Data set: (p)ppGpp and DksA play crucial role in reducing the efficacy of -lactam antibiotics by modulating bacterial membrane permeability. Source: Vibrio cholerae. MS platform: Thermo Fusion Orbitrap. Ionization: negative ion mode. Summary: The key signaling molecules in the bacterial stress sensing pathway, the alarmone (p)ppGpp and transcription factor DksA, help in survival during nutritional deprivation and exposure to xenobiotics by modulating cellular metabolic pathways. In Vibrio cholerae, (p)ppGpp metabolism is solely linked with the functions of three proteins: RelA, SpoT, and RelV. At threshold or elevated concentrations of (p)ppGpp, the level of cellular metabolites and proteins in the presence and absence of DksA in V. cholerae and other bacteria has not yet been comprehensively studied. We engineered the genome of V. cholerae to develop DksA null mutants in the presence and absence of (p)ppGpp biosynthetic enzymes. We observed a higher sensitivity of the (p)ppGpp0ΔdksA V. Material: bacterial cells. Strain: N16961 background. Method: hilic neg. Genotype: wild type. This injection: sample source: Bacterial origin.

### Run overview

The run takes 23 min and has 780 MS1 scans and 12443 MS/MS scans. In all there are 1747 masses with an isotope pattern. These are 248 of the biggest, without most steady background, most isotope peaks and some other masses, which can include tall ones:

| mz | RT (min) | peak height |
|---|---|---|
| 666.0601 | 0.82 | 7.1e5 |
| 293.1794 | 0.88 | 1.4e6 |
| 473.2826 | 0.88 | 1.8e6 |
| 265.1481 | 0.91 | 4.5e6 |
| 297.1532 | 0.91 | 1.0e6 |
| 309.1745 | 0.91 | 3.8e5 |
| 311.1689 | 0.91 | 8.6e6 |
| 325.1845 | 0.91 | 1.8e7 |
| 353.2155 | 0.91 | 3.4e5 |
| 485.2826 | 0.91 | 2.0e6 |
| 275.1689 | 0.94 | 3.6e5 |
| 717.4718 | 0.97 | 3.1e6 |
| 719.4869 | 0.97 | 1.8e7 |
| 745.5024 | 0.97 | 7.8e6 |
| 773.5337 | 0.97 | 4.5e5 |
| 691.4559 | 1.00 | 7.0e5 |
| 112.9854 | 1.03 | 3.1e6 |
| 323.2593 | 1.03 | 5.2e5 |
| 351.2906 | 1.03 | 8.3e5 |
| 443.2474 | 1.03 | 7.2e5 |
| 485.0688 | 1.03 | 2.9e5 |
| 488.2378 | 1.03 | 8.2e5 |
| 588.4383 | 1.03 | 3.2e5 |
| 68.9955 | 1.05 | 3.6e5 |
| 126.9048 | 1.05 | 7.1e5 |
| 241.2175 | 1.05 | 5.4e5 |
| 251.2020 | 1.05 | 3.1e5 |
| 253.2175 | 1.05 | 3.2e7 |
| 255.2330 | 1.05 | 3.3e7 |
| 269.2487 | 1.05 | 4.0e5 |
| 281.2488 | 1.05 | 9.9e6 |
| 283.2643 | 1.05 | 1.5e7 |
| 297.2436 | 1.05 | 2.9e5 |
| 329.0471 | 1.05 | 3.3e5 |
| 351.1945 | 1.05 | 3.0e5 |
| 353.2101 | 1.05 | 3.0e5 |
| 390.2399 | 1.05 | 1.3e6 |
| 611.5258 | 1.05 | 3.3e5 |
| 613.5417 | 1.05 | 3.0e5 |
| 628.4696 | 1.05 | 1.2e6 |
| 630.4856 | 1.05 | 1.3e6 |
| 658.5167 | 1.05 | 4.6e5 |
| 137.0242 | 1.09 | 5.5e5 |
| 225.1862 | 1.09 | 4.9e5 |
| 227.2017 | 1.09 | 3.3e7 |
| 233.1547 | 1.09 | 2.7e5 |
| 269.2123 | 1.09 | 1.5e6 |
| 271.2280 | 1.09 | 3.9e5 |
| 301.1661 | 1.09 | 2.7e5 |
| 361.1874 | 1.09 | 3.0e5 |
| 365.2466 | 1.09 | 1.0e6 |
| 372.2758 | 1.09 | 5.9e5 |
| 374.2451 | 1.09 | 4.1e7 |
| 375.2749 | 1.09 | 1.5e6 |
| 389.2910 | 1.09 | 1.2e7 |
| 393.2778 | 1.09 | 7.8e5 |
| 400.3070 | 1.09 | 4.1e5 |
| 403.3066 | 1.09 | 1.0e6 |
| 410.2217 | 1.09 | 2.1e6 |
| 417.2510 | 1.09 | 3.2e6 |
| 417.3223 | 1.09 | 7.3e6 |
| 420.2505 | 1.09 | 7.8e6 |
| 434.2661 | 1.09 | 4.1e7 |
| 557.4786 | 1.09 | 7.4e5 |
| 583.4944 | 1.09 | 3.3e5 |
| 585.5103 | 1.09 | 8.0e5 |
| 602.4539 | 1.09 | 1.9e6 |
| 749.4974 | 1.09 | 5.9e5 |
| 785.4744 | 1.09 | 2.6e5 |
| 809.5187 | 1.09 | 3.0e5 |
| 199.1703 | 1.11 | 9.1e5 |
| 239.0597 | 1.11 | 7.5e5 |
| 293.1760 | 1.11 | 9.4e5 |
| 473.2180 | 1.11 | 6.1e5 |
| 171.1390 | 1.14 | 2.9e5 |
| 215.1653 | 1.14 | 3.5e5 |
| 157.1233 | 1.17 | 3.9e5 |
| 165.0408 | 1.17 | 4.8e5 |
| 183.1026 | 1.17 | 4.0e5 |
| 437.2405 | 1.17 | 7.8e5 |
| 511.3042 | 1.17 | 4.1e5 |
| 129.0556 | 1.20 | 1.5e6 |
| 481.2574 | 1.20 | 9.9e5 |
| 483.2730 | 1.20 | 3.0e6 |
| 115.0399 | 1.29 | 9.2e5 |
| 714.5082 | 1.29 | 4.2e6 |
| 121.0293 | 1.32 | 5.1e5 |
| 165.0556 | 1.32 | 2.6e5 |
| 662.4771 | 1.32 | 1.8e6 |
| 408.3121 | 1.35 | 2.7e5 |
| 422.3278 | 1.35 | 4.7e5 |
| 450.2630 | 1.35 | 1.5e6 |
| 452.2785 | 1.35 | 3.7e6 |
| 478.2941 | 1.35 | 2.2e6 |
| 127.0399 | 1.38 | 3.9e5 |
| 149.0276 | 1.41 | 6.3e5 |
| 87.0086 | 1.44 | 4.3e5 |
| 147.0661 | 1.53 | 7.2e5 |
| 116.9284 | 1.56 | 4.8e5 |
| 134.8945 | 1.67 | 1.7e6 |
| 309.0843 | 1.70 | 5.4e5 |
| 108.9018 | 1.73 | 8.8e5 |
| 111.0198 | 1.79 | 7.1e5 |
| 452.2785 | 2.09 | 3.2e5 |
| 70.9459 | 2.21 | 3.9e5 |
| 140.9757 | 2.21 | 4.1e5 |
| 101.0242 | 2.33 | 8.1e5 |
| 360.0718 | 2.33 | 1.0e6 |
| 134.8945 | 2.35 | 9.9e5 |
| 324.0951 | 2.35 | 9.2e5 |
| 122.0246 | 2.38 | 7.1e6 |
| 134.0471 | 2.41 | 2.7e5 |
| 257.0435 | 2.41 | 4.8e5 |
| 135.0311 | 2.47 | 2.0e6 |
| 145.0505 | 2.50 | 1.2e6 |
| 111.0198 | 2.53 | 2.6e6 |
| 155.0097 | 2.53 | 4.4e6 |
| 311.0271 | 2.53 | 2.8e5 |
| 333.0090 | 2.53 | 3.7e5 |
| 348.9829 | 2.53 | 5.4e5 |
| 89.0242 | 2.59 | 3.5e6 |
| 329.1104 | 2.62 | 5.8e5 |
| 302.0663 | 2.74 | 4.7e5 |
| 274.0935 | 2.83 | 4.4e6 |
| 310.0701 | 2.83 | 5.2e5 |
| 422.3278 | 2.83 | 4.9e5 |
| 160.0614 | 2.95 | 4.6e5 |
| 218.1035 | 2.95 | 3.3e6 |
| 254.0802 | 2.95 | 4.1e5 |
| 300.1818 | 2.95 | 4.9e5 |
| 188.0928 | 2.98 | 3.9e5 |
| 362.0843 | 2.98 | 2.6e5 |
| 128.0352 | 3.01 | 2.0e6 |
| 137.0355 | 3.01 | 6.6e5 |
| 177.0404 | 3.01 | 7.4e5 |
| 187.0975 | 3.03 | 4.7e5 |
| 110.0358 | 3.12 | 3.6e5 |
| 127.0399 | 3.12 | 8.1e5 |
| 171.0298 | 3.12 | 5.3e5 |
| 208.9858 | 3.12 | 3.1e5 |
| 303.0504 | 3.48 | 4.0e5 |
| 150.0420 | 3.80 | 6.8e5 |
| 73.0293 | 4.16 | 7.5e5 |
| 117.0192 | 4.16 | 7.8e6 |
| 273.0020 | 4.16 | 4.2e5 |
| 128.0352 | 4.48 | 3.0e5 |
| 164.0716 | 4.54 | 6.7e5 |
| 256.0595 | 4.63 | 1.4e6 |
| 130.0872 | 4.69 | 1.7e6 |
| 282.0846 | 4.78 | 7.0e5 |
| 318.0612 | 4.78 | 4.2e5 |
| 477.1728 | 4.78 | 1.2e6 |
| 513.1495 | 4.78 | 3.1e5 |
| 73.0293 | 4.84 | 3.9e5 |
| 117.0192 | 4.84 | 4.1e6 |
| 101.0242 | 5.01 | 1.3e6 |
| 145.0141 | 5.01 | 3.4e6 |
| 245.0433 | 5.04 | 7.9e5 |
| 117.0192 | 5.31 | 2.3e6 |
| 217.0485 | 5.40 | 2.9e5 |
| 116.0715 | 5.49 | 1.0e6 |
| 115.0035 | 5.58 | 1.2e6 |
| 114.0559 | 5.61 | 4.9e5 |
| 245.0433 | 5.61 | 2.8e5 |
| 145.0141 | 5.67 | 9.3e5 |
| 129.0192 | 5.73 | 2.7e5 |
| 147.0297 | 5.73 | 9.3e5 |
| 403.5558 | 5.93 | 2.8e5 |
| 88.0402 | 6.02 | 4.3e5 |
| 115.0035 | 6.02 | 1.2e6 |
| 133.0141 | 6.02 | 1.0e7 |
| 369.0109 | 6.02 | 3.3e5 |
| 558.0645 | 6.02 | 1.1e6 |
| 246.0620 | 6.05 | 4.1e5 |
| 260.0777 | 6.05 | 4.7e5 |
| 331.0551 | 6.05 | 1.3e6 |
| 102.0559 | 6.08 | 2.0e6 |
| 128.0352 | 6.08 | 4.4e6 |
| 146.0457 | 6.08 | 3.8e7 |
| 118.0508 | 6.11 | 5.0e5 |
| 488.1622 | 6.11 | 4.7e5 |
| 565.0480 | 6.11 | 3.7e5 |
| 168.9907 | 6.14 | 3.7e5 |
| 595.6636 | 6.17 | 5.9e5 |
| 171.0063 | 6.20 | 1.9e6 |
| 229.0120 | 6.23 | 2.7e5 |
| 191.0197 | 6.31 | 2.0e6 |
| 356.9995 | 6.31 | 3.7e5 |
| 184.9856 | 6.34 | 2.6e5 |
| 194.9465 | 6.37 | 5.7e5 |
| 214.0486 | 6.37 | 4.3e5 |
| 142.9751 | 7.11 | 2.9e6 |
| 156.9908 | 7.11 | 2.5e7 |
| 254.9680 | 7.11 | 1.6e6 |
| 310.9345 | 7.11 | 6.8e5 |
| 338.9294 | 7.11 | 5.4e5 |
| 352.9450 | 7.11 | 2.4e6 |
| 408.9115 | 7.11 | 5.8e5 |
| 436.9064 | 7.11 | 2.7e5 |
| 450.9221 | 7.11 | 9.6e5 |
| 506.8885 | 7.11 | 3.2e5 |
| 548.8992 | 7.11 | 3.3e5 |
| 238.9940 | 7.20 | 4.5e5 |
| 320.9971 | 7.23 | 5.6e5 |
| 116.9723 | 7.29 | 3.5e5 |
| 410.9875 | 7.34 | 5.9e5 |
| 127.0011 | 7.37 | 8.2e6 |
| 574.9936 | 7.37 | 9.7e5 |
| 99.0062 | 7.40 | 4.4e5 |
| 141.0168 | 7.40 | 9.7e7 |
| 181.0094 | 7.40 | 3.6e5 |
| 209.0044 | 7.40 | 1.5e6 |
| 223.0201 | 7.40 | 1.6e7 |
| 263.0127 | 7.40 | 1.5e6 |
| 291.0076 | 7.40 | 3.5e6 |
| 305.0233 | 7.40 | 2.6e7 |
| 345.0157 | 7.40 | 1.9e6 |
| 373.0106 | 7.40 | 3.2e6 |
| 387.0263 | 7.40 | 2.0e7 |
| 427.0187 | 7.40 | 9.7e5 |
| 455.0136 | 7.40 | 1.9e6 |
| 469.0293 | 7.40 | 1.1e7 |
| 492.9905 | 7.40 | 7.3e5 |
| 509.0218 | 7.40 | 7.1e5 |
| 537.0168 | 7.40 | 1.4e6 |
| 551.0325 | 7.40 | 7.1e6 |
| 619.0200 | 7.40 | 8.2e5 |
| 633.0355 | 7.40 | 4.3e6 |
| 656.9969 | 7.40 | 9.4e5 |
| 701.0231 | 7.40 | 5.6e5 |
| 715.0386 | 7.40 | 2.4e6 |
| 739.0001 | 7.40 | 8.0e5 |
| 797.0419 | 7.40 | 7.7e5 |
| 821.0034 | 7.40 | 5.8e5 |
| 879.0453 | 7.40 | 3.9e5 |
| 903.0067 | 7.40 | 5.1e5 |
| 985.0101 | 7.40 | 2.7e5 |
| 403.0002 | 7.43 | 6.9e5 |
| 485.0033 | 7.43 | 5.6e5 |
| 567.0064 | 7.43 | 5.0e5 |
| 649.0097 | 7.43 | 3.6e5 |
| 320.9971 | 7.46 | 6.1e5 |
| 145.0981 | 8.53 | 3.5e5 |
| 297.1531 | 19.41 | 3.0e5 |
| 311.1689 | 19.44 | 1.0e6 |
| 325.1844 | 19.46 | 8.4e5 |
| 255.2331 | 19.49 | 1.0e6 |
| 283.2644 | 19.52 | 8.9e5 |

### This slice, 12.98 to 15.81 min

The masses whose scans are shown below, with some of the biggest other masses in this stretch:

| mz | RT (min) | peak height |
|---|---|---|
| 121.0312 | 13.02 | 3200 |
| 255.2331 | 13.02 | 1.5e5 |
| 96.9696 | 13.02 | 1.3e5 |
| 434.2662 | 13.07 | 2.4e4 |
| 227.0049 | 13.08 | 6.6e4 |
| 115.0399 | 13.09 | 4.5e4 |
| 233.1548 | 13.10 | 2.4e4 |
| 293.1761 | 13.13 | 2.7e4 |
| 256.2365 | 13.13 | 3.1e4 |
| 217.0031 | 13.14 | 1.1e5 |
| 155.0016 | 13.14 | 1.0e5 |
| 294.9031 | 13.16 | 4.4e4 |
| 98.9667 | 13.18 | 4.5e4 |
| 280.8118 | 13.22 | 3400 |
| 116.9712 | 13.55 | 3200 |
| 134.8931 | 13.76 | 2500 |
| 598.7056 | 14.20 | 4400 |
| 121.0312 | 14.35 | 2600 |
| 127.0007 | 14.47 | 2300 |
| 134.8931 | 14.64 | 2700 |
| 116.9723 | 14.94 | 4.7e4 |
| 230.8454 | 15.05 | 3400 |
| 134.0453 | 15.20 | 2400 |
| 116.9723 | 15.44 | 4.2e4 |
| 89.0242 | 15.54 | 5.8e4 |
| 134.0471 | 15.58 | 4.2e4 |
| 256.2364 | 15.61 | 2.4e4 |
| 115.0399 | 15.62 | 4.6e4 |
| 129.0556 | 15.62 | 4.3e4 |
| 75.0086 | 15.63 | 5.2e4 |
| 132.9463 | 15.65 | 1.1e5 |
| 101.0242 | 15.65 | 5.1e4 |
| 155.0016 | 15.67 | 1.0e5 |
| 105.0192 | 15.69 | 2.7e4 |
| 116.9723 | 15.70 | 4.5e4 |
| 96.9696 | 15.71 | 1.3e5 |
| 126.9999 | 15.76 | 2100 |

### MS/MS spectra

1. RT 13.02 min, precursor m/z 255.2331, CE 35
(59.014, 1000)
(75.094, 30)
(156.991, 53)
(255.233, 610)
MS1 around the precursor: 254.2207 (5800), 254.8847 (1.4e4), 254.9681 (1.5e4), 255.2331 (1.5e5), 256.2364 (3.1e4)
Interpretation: Likely formula C16H32O2 ([M-H]-, ion C16H31O2-). A better scan would help confirm this. (p = 0.73).
Peak formulas, by exact mass: 59.014: C2H3O2- | 255.233: precursor
Ranked candidates for C16H32O2 [M-H]-: Tetradecyl acetate, CCCCCCCCCCCCCCOC(C)=O (11%) | tetradecan-2-yl acetate, CCCCCCCCCCCCC(C)OC(C)=O (3%) | not listed (86%)

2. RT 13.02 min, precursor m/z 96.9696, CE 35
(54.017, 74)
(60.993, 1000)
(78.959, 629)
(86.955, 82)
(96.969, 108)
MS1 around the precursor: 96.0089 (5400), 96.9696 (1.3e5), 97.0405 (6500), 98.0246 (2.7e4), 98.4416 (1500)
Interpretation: Likely formula CH3ClO3 ([M-H]-, ion CH2ClO3-). A better scan would help confirm this. (p = 0.82).
Peak formulas, by exact mass: 60.993: CHO3- loss of HCl | 78.959: CClO2- loss of H2O | 96.969: precursor
Ranked candidates: chloromethanetriol, OC(O)(O)Cl as [M-H]- (36%) | Carbonic acid, O=C(O)O as [M+Cl]- (10%) | not listed (54%)

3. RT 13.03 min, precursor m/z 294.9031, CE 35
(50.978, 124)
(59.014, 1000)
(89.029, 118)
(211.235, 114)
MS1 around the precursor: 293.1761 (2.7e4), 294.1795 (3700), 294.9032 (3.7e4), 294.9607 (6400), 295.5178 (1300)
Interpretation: Likely salt cluster ion: C4H6O8ClK2-. A better scan would help confirm this. (p = 0.93)

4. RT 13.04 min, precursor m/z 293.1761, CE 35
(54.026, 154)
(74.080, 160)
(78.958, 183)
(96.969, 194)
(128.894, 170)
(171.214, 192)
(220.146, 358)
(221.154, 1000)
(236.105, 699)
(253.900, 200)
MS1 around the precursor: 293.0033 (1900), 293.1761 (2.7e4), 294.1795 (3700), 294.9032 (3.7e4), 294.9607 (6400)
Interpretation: Ion formula C17H25O4-; adduct and structure open. A better scan would help confirm this. (p = 0.95).
Peak formulas, by exact mass: 220.146: C14H20O2-• | 221.154: C14H21O2- loss of C3H4O2 | 236.105: C13H16O4-•

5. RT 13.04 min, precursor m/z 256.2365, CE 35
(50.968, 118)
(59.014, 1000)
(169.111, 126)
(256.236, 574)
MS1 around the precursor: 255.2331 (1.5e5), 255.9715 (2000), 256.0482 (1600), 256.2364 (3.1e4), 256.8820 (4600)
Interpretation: Ion formula C16H31O2-; adduct and structure open. The selected precursor is its M+1 isotope peak. (p = 0.97)

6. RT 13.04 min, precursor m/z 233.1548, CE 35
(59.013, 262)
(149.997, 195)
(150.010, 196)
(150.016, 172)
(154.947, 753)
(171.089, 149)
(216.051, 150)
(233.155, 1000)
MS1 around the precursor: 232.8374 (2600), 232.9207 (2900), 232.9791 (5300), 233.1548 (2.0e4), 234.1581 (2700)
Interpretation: Best ion formula, uncertain: C15H21O2-. A better scan would help confirm this. Much of the strong signal is not assigned to this ion.

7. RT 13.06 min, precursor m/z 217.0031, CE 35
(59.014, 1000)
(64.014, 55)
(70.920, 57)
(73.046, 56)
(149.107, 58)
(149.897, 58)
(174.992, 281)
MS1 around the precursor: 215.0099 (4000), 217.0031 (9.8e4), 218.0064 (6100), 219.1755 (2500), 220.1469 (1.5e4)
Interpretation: Neutral losses: C2H2O to 174.992.

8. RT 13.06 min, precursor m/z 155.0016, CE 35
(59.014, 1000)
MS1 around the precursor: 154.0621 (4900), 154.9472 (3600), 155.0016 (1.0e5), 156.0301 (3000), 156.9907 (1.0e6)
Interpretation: Best ion formula, uncertain: C3H7O5S-. This spectrum alone may not be enough to confirm it. (p = 0.78).
Peak formulas, by exact mass: 59.014: C2H3O2- loss of CH4O3S
Ranked candidates for C3H8O5S [M-H]-: LLQ, O=S(=O)(O)CC(O)CO (45%) | 2,2-dihydroxypropane-1-sulfonic acid, CC(O)(O)CS(=O)(=O)O (3%) | not listed (52%)

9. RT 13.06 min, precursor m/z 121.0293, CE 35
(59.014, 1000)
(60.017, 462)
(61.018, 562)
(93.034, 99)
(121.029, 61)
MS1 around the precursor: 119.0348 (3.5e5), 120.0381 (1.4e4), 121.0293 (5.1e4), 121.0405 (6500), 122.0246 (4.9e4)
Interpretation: Likely formula C7H6O2 ([M-H]-, ion C7H5O2-). Much of the strong signal is not assigned to this ion.

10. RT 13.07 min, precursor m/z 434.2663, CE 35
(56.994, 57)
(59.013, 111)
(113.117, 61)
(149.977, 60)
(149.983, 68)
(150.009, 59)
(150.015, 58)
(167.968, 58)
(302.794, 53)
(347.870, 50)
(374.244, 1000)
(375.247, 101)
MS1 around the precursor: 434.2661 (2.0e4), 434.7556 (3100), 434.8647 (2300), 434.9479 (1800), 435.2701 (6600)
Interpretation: Tentative formulas, best first: C23H36N3O5- 0.30. Neutral losses: C2H4O2 to 374.244.

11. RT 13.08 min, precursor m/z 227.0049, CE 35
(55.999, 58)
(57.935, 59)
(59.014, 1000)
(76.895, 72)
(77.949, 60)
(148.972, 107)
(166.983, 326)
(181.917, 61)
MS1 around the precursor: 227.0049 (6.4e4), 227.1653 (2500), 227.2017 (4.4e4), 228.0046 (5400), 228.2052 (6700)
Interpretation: Tentative formulas, best first: C6H11O5S2- 0.21. Neutral losses: C2H4O2 to 166.983.

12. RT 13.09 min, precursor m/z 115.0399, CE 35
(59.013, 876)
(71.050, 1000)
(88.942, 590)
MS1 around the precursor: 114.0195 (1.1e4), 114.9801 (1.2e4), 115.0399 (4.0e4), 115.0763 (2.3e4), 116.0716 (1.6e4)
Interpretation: Best ion formula, uncertain: C5H7O3-. (p = 0.89) The spectrum may be mixed.
Peak formulas, by exact mass: 59.013: C2H3O2- loss of C3H4O | 71.050: C4H7O- loss of CO2

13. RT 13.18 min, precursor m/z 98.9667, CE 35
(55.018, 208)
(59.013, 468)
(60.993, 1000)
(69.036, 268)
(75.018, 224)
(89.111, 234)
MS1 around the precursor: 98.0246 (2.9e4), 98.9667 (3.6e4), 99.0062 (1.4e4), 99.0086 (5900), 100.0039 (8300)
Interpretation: Unassigned.

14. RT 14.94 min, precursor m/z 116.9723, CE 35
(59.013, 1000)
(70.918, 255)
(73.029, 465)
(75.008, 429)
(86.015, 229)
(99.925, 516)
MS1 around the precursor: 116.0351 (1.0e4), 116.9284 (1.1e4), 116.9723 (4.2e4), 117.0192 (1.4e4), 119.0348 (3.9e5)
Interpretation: Unknown.

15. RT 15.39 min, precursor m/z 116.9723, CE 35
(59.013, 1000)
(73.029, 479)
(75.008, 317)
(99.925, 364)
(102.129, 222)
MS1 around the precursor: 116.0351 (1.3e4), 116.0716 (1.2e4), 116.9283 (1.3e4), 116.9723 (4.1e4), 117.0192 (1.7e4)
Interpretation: No annotation. The spectrum may be mixed.

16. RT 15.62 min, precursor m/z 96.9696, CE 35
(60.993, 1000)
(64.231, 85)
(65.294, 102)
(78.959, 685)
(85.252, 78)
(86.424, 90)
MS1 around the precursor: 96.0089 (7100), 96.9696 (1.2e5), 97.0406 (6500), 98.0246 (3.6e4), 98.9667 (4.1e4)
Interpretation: Likely formula CH3ClO3 ([M-H]-, ion CH2ClO3-). A better scan would help confirm this. (p = 0.79).
Peak formulas, by exact mass: 60.993: CHO3- loss of HCl | 78.959: CClO2- loss of H2O
Ranked candidates: chloromethanetriol, OC(O)(O)Cl as [M-H]- (23%) | Carbonic acid, O=C(O)O as [M+Cl]- (6%) | not listed (71%)

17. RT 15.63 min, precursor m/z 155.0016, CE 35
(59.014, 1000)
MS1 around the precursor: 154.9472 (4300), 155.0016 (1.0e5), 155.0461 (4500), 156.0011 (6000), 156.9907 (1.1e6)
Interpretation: Best ion formula, uncertain: C3H7O5S-. This spectrum alone may not be enough to confirm it. (p = 0.78).
Peak formulas, by exact mass: 59.014: C2H3O2- loss of CH4O3S
Ranked candidates for C3H8O5S [M-H]-: LLQ, O=S(=O)(O)CC(O)CO (45%) | 2,2-dihydroxypropane-1-sulfonic acid, CC(O)(O)CS(=O)(=O)O (3%) | not listed (52%)

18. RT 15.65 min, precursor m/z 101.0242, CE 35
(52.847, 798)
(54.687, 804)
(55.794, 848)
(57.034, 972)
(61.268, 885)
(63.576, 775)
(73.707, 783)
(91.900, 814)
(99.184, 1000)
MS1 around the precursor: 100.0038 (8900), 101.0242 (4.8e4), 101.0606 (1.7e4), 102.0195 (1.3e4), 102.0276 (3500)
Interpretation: Ion formula C4H5O3-; adduct and structure open. A better scan would help confirm this. Much of the strong signal is not assigned to this ion.

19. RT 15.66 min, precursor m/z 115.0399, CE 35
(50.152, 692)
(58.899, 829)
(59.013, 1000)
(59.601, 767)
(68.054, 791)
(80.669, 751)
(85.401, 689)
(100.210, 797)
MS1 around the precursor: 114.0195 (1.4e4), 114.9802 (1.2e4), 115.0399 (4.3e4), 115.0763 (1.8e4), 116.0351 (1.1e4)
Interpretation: Ion formula C5H7O3-; adduct and structure open. A better scan would help confirm this. Much of the strong signal is not assigned to this ion.

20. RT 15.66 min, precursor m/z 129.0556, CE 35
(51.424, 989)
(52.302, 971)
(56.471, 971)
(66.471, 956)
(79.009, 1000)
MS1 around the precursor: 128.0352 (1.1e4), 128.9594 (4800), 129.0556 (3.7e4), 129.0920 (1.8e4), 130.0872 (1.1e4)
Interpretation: Best ion formula, uncertain: C6H9O3-. A better scan would help confirm this. Much of the strong signal is not assigned to this ion.

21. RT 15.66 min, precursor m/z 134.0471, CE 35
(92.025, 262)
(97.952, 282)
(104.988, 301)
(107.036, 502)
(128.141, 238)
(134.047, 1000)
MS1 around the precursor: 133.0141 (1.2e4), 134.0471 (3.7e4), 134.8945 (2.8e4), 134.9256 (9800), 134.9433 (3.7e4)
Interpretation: Ion formula C5H4N5-; adduct and structure open.

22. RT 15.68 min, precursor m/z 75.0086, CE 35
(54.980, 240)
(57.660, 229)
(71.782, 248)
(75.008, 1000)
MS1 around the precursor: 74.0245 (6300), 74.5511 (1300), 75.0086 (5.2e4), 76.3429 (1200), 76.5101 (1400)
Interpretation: Ion formula C2H3O3-; adduct and structure open. A better scan would help confirm this.

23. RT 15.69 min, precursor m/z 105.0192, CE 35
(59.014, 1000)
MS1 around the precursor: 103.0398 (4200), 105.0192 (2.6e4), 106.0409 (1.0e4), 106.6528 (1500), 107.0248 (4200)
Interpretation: Ion formula C3H5O4-; adduct and structure open. A better scan would help confirm this. (p = 0.98).
Peak formulas, by exact mass: 59.014: C2H3O2- loss of CH2O2

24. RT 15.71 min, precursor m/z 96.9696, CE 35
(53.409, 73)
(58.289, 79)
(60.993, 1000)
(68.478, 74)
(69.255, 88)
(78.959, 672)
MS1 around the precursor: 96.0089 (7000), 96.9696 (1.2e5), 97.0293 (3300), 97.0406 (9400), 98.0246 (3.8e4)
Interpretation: Likely formula CH3ClO3 ([M-H]-, ion CH2ClO3-). A better scan would help confirm this. (p = 0.79).
Peak formulas, by exact mass: 60.993: CHO3- loss of HCl | 78.959: CClO2- loss of H2O
Ranked candidates: chloromethanetriol, OC(O)(O)Cl as [M-H]- (23%) | Carbonic acid, O=C(O)O as [M+Cl]- (6%) | not listed (71%)

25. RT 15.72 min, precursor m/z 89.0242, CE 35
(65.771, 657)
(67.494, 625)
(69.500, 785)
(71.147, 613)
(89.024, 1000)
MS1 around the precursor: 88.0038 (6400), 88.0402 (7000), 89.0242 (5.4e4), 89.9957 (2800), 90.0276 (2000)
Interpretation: Ion formula C3H5O3-; adduct and structure open. Possibly formed in the source. Much of the strong signal is not assigned to this ion.

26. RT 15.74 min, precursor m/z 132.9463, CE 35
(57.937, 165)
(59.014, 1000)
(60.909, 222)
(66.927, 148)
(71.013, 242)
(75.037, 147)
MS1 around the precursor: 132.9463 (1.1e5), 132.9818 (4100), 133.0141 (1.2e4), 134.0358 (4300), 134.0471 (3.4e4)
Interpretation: Unknown.

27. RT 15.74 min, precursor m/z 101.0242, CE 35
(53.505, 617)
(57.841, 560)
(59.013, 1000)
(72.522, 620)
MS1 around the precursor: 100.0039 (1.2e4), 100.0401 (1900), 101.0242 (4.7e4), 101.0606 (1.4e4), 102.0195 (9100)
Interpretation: Ion formula C4H5O3-; adduct and structure open. A better scan would help confirm this. Much of the strong signal is not assigned to this ion.

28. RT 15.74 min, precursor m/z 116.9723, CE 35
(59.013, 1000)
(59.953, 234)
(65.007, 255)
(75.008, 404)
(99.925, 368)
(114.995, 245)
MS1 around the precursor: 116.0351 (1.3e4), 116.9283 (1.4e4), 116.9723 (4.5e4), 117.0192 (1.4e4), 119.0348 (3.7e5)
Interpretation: No confident match or formula.

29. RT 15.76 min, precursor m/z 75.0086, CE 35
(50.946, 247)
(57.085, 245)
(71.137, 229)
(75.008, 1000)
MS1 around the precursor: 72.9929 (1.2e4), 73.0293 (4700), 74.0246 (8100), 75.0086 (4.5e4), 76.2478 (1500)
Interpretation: Ion formula C2H3O3-; adduct and structure open. A better scan would help confirm this.

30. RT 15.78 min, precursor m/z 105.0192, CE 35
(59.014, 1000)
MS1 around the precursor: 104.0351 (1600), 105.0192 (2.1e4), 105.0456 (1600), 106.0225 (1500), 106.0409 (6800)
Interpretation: Ion formula C3H5O4-; adduct and structure open. A better scan would help confirm this. (p = 0.98).
Peak formulas, by exact mass: 59.014: C2H3O2- loss of CH2O2

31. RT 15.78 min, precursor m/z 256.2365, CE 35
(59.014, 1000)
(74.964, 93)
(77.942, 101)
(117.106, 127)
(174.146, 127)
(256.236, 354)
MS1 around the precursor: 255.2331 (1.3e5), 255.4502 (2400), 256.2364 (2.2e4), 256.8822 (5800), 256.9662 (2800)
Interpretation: Likely formula C16H32O2 ([M-H]-, ion C16H31O2-). The selected precursor is its M+1 isotope peak. (p = 0.78)

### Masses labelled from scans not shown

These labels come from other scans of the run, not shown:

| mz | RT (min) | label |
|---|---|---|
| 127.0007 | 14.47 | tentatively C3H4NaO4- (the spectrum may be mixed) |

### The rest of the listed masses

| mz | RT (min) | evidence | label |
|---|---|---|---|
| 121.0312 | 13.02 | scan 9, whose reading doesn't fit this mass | unlabelled |
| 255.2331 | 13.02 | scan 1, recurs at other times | probably C16H32O2 [M-H]- (perhaps background, or a peak's tail) |
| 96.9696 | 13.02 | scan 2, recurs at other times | probably CH3ClO3 [M-H]- (perhaps background, or a peak's tail) |
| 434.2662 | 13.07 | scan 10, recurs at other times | unlabelled (perhaps background, or a peak's tail) |
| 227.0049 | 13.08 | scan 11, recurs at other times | unlabelled (perhaps background, or a peak's tail) |
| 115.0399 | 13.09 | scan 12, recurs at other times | tentatively C5H7O3- (the spectrum may be mixed) (perhaps background, or a peak's tail) |
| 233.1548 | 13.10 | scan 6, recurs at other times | tentatively C15H21O2- (the spectrum may be mixed) (perhaps background, or a peak's tail) |
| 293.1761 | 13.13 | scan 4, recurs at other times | probably C17H25O4- (perhaps background, or a peak's tail) |
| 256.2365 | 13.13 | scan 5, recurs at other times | perhaps an isotope peak of C16H31O2- (perhaps background, or a peak's tail) |
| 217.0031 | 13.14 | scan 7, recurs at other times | unlabelled (perhaps background, or a peak's tail) |
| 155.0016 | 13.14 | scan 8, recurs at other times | tentatively C3H7O5S- (perhaps background, or a peak's tail) |
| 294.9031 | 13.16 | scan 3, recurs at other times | probably a salt cluster ion (perhaps background, or a peak's tail) |
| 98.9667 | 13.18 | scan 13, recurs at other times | unlabelled (perhaps background, or a peak's tail) |
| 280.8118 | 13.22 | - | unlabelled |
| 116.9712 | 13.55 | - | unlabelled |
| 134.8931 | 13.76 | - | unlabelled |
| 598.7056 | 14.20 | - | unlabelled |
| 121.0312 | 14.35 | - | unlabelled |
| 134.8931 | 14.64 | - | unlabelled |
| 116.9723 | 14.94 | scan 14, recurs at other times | unlabelled (perhaps background, or a peak's tail) |
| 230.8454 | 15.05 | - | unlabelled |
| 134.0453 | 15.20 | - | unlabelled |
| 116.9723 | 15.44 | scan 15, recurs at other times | unlabelled (perhaps background, or a peak's tail) |
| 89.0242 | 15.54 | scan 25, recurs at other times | probably C3H5O3- (the spectrum may be mixed) (perhaps background, or a peak's tail) |
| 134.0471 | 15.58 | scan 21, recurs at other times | probably C5H4N5- (perhaps background, or a peak's tail) |
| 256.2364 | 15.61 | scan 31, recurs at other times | perhaps an isotope peak of C16H31O2- (perhaps background, or a peak's tail) |
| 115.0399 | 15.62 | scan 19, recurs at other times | probably C5H7O3- (the spectrum may be mixed) (perhaps background, or a peak's tail) |
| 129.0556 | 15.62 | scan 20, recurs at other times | tentatively C6H9O3- (the spectrum may be mixed) (perhaps background, or a peak's tail) |
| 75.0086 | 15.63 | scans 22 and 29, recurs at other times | probably C2H3O3- (perhaps background, or a peak's tail) |
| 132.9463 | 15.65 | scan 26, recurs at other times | unlabelled (perhaps background, or a peak's tail) |
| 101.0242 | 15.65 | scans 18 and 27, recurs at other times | probably C4H5O3- (the spectrum may be mixed) (perhaps background, or a peak's tail) |
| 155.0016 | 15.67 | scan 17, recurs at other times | tentatively C3H7O5S- (perhaps background, or a peak's tail) |
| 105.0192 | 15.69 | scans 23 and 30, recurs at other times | probably C3H5O4- (perhaps background, or a peak's tail) |
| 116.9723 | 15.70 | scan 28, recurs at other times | unlabelled (perhaps background, or a peak's tail) |
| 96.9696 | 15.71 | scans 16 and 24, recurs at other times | probably CH3ClO3 [M-H]- (perhaps background, or a peak's tail) |
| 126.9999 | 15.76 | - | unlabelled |